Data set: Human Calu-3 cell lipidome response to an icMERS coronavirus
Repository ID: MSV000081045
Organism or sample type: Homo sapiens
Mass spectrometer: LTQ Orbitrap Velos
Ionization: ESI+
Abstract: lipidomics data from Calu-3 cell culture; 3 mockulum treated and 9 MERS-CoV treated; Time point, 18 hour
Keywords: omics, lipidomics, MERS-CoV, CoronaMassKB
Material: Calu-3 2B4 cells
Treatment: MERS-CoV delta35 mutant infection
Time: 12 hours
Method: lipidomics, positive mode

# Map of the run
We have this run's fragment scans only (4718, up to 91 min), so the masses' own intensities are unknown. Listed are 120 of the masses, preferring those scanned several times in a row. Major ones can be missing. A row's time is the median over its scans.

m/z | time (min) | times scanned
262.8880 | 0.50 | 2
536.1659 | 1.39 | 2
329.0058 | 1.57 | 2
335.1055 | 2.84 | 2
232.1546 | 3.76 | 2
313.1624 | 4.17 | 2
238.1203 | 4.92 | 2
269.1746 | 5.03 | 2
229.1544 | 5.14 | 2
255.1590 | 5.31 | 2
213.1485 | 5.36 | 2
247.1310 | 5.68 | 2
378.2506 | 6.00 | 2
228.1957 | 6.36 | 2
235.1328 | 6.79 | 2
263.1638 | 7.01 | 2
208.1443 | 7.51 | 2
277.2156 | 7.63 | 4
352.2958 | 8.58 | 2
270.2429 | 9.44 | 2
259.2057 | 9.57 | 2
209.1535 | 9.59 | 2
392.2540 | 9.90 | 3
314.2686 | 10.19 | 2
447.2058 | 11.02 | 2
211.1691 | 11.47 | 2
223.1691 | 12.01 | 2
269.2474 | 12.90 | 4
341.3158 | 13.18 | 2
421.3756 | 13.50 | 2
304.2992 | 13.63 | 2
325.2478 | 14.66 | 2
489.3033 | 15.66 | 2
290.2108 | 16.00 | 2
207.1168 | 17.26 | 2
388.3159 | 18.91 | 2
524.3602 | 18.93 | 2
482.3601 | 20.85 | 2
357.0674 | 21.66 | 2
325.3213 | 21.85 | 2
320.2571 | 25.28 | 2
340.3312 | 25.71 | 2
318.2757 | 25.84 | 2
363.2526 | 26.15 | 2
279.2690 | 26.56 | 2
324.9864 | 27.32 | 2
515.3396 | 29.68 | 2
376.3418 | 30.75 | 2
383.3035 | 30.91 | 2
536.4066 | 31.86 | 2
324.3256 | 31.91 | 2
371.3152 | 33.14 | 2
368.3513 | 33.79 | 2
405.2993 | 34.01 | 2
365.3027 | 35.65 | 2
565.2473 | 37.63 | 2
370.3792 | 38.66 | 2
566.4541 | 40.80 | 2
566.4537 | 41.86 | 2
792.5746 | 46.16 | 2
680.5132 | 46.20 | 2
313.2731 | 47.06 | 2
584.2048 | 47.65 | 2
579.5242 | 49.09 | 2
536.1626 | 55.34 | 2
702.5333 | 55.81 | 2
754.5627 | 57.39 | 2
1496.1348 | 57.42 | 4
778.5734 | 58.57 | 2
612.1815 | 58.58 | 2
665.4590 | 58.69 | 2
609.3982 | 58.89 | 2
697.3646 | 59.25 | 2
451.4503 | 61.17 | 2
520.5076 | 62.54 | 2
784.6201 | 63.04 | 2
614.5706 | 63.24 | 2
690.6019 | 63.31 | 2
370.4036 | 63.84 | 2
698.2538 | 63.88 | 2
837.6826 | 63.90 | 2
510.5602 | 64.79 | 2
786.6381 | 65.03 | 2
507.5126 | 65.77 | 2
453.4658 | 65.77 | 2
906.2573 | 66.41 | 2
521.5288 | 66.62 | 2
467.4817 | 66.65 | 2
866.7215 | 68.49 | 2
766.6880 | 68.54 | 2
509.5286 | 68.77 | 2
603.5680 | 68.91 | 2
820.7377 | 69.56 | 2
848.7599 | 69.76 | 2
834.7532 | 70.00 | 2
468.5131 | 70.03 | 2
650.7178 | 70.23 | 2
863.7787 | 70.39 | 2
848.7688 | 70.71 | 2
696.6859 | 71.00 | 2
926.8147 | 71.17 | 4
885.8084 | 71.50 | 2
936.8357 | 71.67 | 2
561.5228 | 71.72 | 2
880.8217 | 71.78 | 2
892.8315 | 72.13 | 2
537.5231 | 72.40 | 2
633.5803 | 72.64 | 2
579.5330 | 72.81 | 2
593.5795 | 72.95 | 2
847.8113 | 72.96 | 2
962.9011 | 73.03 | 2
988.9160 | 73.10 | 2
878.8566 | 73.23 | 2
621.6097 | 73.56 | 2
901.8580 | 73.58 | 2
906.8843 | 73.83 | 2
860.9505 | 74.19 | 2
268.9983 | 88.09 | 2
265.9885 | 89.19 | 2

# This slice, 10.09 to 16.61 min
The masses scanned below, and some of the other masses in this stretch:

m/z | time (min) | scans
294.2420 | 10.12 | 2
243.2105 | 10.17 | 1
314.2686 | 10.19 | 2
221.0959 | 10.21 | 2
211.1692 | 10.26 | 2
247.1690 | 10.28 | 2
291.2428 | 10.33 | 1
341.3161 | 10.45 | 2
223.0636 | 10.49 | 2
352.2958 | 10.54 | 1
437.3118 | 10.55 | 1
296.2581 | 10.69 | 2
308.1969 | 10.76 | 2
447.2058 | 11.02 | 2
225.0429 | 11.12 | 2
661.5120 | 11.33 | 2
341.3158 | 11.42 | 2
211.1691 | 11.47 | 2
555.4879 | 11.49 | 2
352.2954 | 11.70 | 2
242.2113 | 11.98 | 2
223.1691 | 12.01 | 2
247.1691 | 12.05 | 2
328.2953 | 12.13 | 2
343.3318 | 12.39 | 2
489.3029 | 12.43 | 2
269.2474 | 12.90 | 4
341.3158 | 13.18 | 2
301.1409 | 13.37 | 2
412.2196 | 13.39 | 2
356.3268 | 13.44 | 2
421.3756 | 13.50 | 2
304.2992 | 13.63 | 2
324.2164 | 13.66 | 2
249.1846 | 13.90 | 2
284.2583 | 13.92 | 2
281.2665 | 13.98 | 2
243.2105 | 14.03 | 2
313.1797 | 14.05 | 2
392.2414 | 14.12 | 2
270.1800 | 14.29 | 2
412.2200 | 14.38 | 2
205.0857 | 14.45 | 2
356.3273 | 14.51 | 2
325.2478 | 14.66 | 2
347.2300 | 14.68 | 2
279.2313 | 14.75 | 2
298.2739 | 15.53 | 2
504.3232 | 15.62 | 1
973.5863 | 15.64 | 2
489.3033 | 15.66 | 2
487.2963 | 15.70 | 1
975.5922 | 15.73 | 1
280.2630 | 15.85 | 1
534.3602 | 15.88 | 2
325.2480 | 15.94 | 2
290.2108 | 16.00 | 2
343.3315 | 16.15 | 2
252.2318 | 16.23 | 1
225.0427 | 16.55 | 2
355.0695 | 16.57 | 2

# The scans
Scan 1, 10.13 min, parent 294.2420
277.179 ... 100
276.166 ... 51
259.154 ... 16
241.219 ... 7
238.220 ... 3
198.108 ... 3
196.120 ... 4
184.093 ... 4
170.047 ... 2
Best ion formula, uncertain: C18H32NO2+. Much of the strong signal is not assigned to this ion.

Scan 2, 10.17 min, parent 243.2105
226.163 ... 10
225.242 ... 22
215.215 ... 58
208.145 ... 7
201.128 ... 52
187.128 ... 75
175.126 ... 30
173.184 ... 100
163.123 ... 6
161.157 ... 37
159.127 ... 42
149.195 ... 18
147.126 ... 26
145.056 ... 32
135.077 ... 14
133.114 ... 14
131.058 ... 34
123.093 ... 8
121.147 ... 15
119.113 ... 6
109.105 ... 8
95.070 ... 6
Best ion formula, uncertain: C18H27+. Another ion of the same compound would help confirm this. Much of the strong signal is not assigned to this ion.

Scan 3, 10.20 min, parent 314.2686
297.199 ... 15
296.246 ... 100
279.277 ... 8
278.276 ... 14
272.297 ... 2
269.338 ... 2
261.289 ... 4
The ion is C18H36NO3+. A better scan would help confirm this. Much of the strong signal is not assigned to this ion.

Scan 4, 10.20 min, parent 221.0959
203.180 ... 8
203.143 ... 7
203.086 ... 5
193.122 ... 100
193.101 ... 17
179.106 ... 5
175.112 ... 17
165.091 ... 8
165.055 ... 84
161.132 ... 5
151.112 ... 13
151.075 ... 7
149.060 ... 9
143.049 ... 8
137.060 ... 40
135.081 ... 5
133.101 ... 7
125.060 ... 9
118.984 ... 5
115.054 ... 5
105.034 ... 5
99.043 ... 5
The ion is C16H13O+. A better scan would help confirm this.

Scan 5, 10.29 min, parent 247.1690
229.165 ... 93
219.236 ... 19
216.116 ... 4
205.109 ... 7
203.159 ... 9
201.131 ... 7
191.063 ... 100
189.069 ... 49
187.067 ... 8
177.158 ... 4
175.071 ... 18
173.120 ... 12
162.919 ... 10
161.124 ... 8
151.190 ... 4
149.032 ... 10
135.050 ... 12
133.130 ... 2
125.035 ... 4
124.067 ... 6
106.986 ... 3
The ion is C16H23O2+. A better scan would help confirm this. Much of the strong signal is not assigned to this ion.

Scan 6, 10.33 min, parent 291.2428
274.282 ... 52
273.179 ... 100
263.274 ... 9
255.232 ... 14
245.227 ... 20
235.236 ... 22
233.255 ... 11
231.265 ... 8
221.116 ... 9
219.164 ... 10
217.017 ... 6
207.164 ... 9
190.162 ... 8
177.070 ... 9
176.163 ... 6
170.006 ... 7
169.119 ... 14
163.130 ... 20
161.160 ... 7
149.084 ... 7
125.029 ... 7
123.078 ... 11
Best ion formula, uncertain: C18H31N2O+. A better scan would help confirm this. Much of the strong signal is not assigned to this ion.

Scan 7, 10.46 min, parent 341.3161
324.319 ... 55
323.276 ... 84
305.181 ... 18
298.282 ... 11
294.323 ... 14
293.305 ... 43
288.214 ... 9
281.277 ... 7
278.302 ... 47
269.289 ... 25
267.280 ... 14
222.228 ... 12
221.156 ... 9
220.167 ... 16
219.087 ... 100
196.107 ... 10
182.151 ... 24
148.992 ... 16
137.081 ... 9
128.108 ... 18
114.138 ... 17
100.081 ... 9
Best ion formula, uncertain: C20H41N2O2+. A better scan would help confirm this. Much of the strong signal is not assigned to this ion.

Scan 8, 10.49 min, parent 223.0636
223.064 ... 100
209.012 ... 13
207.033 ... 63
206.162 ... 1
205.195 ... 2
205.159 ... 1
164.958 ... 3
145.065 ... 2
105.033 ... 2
Likely siloxane background ion.

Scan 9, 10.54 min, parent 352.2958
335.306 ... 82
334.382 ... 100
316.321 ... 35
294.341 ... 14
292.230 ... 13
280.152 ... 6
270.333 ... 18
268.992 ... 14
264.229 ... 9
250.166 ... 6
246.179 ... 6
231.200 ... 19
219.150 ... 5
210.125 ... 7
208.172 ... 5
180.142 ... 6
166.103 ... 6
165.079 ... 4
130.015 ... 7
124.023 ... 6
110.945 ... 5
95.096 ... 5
Best ion formula, uncertain: C20H38N3O2+. A better scan would help confirm this. Much of the strong signal is not assigned to this ion.

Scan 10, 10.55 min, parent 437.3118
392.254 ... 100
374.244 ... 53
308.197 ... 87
Best ion formula, uncertain: C23H41N4O4+.
Peak formulas, by exact mass:
m/z 308.197 C16H26N3O3+
m/z 374.244 C21H32N3O3+
m/z 392.254 C21H34N3O4+

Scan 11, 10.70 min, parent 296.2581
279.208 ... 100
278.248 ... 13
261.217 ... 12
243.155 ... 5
Best ion formula, uncertain: C18H34NO2+. Another ion of the same compound would help confirm this. Much of the strong signal is not assigned to this ion.

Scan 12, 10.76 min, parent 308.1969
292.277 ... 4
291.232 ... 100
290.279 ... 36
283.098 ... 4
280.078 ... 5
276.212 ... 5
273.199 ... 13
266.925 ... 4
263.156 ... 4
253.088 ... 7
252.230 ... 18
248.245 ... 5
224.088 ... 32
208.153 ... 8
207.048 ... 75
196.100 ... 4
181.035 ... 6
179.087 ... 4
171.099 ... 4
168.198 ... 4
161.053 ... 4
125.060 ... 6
The ion is C16H26N3O3+. A better scan would help confirm this. Much of the strong signal is not assigned to this ion.

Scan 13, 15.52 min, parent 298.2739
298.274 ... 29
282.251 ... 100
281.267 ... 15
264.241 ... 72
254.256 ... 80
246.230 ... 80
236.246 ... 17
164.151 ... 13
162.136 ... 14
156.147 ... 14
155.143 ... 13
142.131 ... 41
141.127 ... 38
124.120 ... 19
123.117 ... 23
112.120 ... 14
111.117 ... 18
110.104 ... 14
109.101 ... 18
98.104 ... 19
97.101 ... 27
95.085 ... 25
Best ion formula, uncertain: C18H36NO2+. Much of the strong signal is not assigned to this ion.

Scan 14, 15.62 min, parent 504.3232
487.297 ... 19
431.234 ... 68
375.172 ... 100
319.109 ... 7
Best ion formula, uncertain: C29H47NO4P+.
Peak formulas, by exact mass:
m/z 319.109 C17H20O4P+
m/z 375.172 C21H28O4P+
m/z 431.234 C25H36O4P+
m/z 487.297 C29H44O4P+
Candidates for C29H43O4P [M+NH4]+, with the chance of each:
0.47 CC(C)(C)c1cc2c(c(C(C)(C)C)c1)OP(=O)(O)Oc1c(cc(C(C)(C)C)cc1C(C)(C)C)C2
0.53 something else

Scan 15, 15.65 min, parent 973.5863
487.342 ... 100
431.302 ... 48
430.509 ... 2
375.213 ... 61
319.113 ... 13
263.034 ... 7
Best ion formula, uncertain: C58H87O8P2+. A better scan would help confirm this.

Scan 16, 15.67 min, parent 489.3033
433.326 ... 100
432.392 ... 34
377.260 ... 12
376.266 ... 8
The ion is C29H44O4P+. The selected precursor is its M+2 isotope peak.

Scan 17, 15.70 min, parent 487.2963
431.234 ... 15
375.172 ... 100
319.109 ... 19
[M+H]+ of C29H43O4P; best candidate, uncertain: CC(C)(C)c1cc2c(c(C(C)(C)C)c1)OP(=O)(O)Oc1c(cc(C(C)(C)C)cc1C(C)(C)C)C2. Class: Organic phosphoric acids and derivatives.
Peak formulas, by exact mass:
m/z 319.109 C17H20O4P+
m/z 375.172 C21H28O4P+
m/z 431.234 C25H36O4P+
Candidates for C29H43O4P [M+H]+, with the chance of each:
0.54 CC(C)(C)c1cc2c(c(C(C)(C)C)c1)OP(=O)(O)Oc1c(cc(C(C)(C)C)cc1C(C)(C)C)C2
0.04 CC(C)(C)c1ccc2c(C(C)(C)C)c1Cc1c(C(C)(C)C)ccc(c1C(C)(C)C)OP(=O)(O)O2
0.04 COP1(=O)Oc2c(cc(C(C)(C)C)cc2C(C)(C)C)-c2cc(C(C)(C)C)cc(C(C)(C)C)c2O1
0.04 CC(C)(C)c1cc2c(c(C(C)(C)C)c1)Cc1c(cc(C(C)(C)C)cc1C(C)(C)C)OP(=O)(O)O2
0.34 something else

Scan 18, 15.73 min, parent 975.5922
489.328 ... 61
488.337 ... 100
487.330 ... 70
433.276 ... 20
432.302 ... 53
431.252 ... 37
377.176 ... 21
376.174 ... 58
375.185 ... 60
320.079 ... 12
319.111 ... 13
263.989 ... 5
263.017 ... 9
Best ion formula, uncertain: C58H87O8P2+. The selected precursor is its M+2 isotope peak.

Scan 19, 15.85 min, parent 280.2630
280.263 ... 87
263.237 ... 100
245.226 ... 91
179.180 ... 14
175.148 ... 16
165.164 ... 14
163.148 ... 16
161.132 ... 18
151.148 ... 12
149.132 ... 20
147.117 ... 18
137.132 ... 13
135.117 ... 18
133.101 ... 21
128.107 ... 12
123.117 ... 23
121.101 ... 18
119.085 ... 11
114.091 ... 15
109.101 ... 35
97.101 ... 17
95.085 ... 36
C18H34NO+; most likely C18H33NO as [M+H]+. No structure assigned.
Peak formulas, by exact mass:
m/z 95.085 C7H11+
m/z 97.101 C7H13+
m/z 109.101 C8H13+
m/z 114.091 C6H12NO+
m/z 119.085 C9H11+
m/z 121.101 C9H13+
m/z 123.117 C9H15+
m/z 128.107 C7H14NO+
m/z 133.101 C10H13+
m/z 135.117 C10H15+
m/z 137.132 C10H17+
m/z 147.117 C11H15+
m/z 149.132 C11H17+
m/z 151.148 C11H19+
m/z 163.148 C12H19+
m/z 165.164 C12H21+
m/z 179.180 C13H23+
m/z 245.226 C18H29+
m/z 263.237 C18H31O+
m/z 280.263 C18H34NO+ (precursor)

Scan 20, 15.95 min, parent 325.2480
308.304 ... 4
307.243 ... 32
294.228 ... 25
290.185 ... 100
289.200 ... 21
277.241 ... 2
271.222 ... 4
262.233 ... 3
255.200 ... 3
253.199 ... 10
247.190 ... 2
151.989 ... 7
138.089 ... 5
Best ion formula, uncertain: C18H33N2O3+. A better scan would help confirm this. Much of the strong signal is not assigned to this ion.

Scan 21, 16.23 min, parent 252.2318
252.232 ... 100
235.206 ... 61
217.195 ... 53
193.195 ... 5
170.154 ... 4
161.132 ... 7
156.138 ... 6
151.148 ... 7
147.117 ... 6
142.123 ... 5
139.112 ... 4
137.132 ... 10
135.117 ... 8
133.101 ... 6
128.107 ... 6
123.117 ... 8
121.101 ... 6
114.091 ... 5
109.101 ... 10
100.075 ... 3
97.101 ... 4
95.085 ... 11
C16H30NO+; most likely C16H29NO as [M+H]+. No structure assigned. Class: Fatty Acyls.
Peak formulas, by exact mass:
m/z 95.085 C7H11+
m/z 97.101 C7H13+
m/z 100.075 C5H10NO+
m/z 109.101 C8H13+
m/z 114.091 C6H12NO+
m/z 121.101 C9H13+
m/z 123.117 C9H15+
m/z 128.107 C7H14NO+
m/z 133.101 C10H13+
m/z 135.117 C10H15+
m/z 137.132 C10H17+
m/z 139.112 C9H15O+
m/z 142.123 C8H16NO+
m/z 151.148 C11H19+
m/z 156.138 C9H18NO+
m/z 170.154 C10H20NO+
m/z 193.195 C14H25+
m/z 217.195 C16H25+
m/z 235.206 C16H27O+
m/z 252.232 C16H30NO+ (precursor)

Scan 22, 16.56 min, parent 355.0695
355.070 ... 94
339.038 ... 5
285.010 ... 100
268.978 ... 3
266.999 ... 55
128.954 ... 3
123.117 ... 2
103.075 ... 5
Likely siloxane background ion.

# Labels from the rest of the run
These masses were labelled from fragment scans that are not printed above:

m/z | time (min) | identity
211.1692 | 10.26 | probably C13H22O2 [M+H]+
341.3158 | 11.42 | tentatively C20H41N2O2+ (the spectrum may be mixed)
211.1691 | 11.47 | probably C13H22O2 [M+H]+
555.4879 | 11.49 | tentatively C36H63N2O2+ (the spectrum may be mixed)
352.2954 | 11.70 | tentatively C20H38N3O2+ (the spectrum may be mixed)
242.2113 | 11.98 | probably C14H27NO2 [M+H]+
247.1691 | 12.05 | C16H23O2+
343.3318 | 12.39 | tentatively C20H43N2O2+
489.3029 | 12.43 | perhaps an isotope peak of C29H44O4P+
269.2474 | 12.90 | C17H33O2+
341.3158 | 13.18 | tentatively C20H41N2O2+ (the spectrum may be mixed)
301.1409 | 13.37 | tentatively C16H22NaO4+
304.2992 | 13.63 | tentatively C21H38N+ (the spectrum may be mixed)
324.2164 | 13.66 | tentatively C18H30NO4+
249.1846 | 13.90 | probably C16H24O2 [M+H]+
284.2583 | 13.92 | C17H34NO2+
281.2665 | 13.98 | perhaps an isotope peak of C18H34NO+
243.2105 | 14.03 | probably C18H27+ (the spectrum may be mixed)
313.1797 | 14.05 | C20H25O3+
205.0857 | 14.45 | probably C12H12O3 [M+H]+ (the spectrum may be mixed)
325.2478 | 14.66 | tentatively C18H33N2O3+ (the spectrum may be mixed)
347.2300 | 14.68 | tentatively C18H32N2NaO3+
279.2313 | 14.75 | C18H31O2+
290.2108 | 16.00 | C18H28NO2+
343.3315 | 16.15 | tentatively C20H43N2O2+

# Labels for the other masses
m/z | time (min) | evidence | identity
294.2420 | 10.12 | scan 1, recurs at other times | tentatively C18H32NO2+ (the spectrum may be mixed) (perhaps background, or a peak's tail)
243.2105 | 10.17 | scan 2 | tentatively C18H27+ (the spectrum may be mixed)
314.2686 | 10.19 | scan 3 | probably C18H36NO3+ (the spectrum may be mixed)
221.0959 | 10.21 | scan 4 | probably C16H13O+
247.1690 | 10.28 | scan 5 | probably C16H23O2+ (the spectrum may be mixed)
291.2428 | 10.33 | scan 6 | tentatively C18H31N2O+ (the spectrum may be mixed)
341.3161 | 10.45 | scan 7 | tentatively C20H41N2O2+ (the spectrum may be mixed)
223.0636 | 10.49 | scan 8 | probably a siloxane background ion
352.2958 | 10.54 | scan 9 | tentatively C20H38N3O2+ (the spectrum may be mixed)
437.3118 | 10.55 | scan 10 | tentatively C23H41N4O4+
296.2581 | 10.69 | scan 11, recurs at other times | tentatively C18H34NO2+ (the spectrum may be mixed) (perhaps background, or a peak's tail)
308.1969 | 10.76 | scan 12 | probably C16H26N3O3+ (the spectrum may be mixed)
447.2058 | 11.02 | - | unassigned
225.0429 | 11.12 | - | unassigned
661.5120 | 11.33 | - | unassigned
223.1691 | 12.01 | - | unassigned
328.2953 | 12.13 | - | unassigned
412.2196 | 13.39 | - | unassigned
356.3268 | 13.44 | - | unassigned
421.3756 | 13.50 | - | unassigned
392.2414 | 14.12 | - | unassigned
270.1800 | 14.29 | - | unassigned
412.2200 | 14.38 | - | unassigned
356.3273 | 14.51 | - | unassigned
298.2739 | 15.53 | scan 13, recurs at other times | tentatively C18H36NO2+ (the spectrum may be mixed) (perhaps background, or a peak's tail)
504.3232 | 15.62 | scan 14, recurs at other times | tentatively C29H47NO4P+ (perhaps background, or a peak's tail)
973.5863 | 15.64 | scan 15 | tentatively C58H87O8P2+
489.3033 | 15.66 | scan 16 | perhaps an isotope peak of C29H44O4P+
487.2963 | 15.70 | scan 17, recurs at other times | tentatively CC(C)(C)c1cc2c(c(C(C)(C)C)c1)OP(=O)(O)Oc1c(cc(C(C)(C)C)cc1C(C)(C)C)C2, C29H43O4P [M+H]+, usually a lab contaminant (perhaps background, or a peak's tail)
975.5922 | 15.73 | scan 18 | perhaps an isotope peak of C58H87O8P2+
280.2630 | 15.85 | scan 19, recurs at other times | probably C18H33NO [M+H]+ (perhaps background, or a peak's tail)
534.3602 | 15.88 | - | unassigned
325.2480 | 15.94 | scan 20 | tentatively C18H33N2O3+ (the spectrum may be mixed)
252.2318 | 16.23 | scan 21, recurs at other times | probably C16H29NO [M+H]+ (perhaps background, or a peak's tail)
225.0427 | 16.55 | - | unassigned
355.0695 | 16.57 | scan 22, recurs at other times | probably a siloxane background ion (perhaps background, or a peak's tail)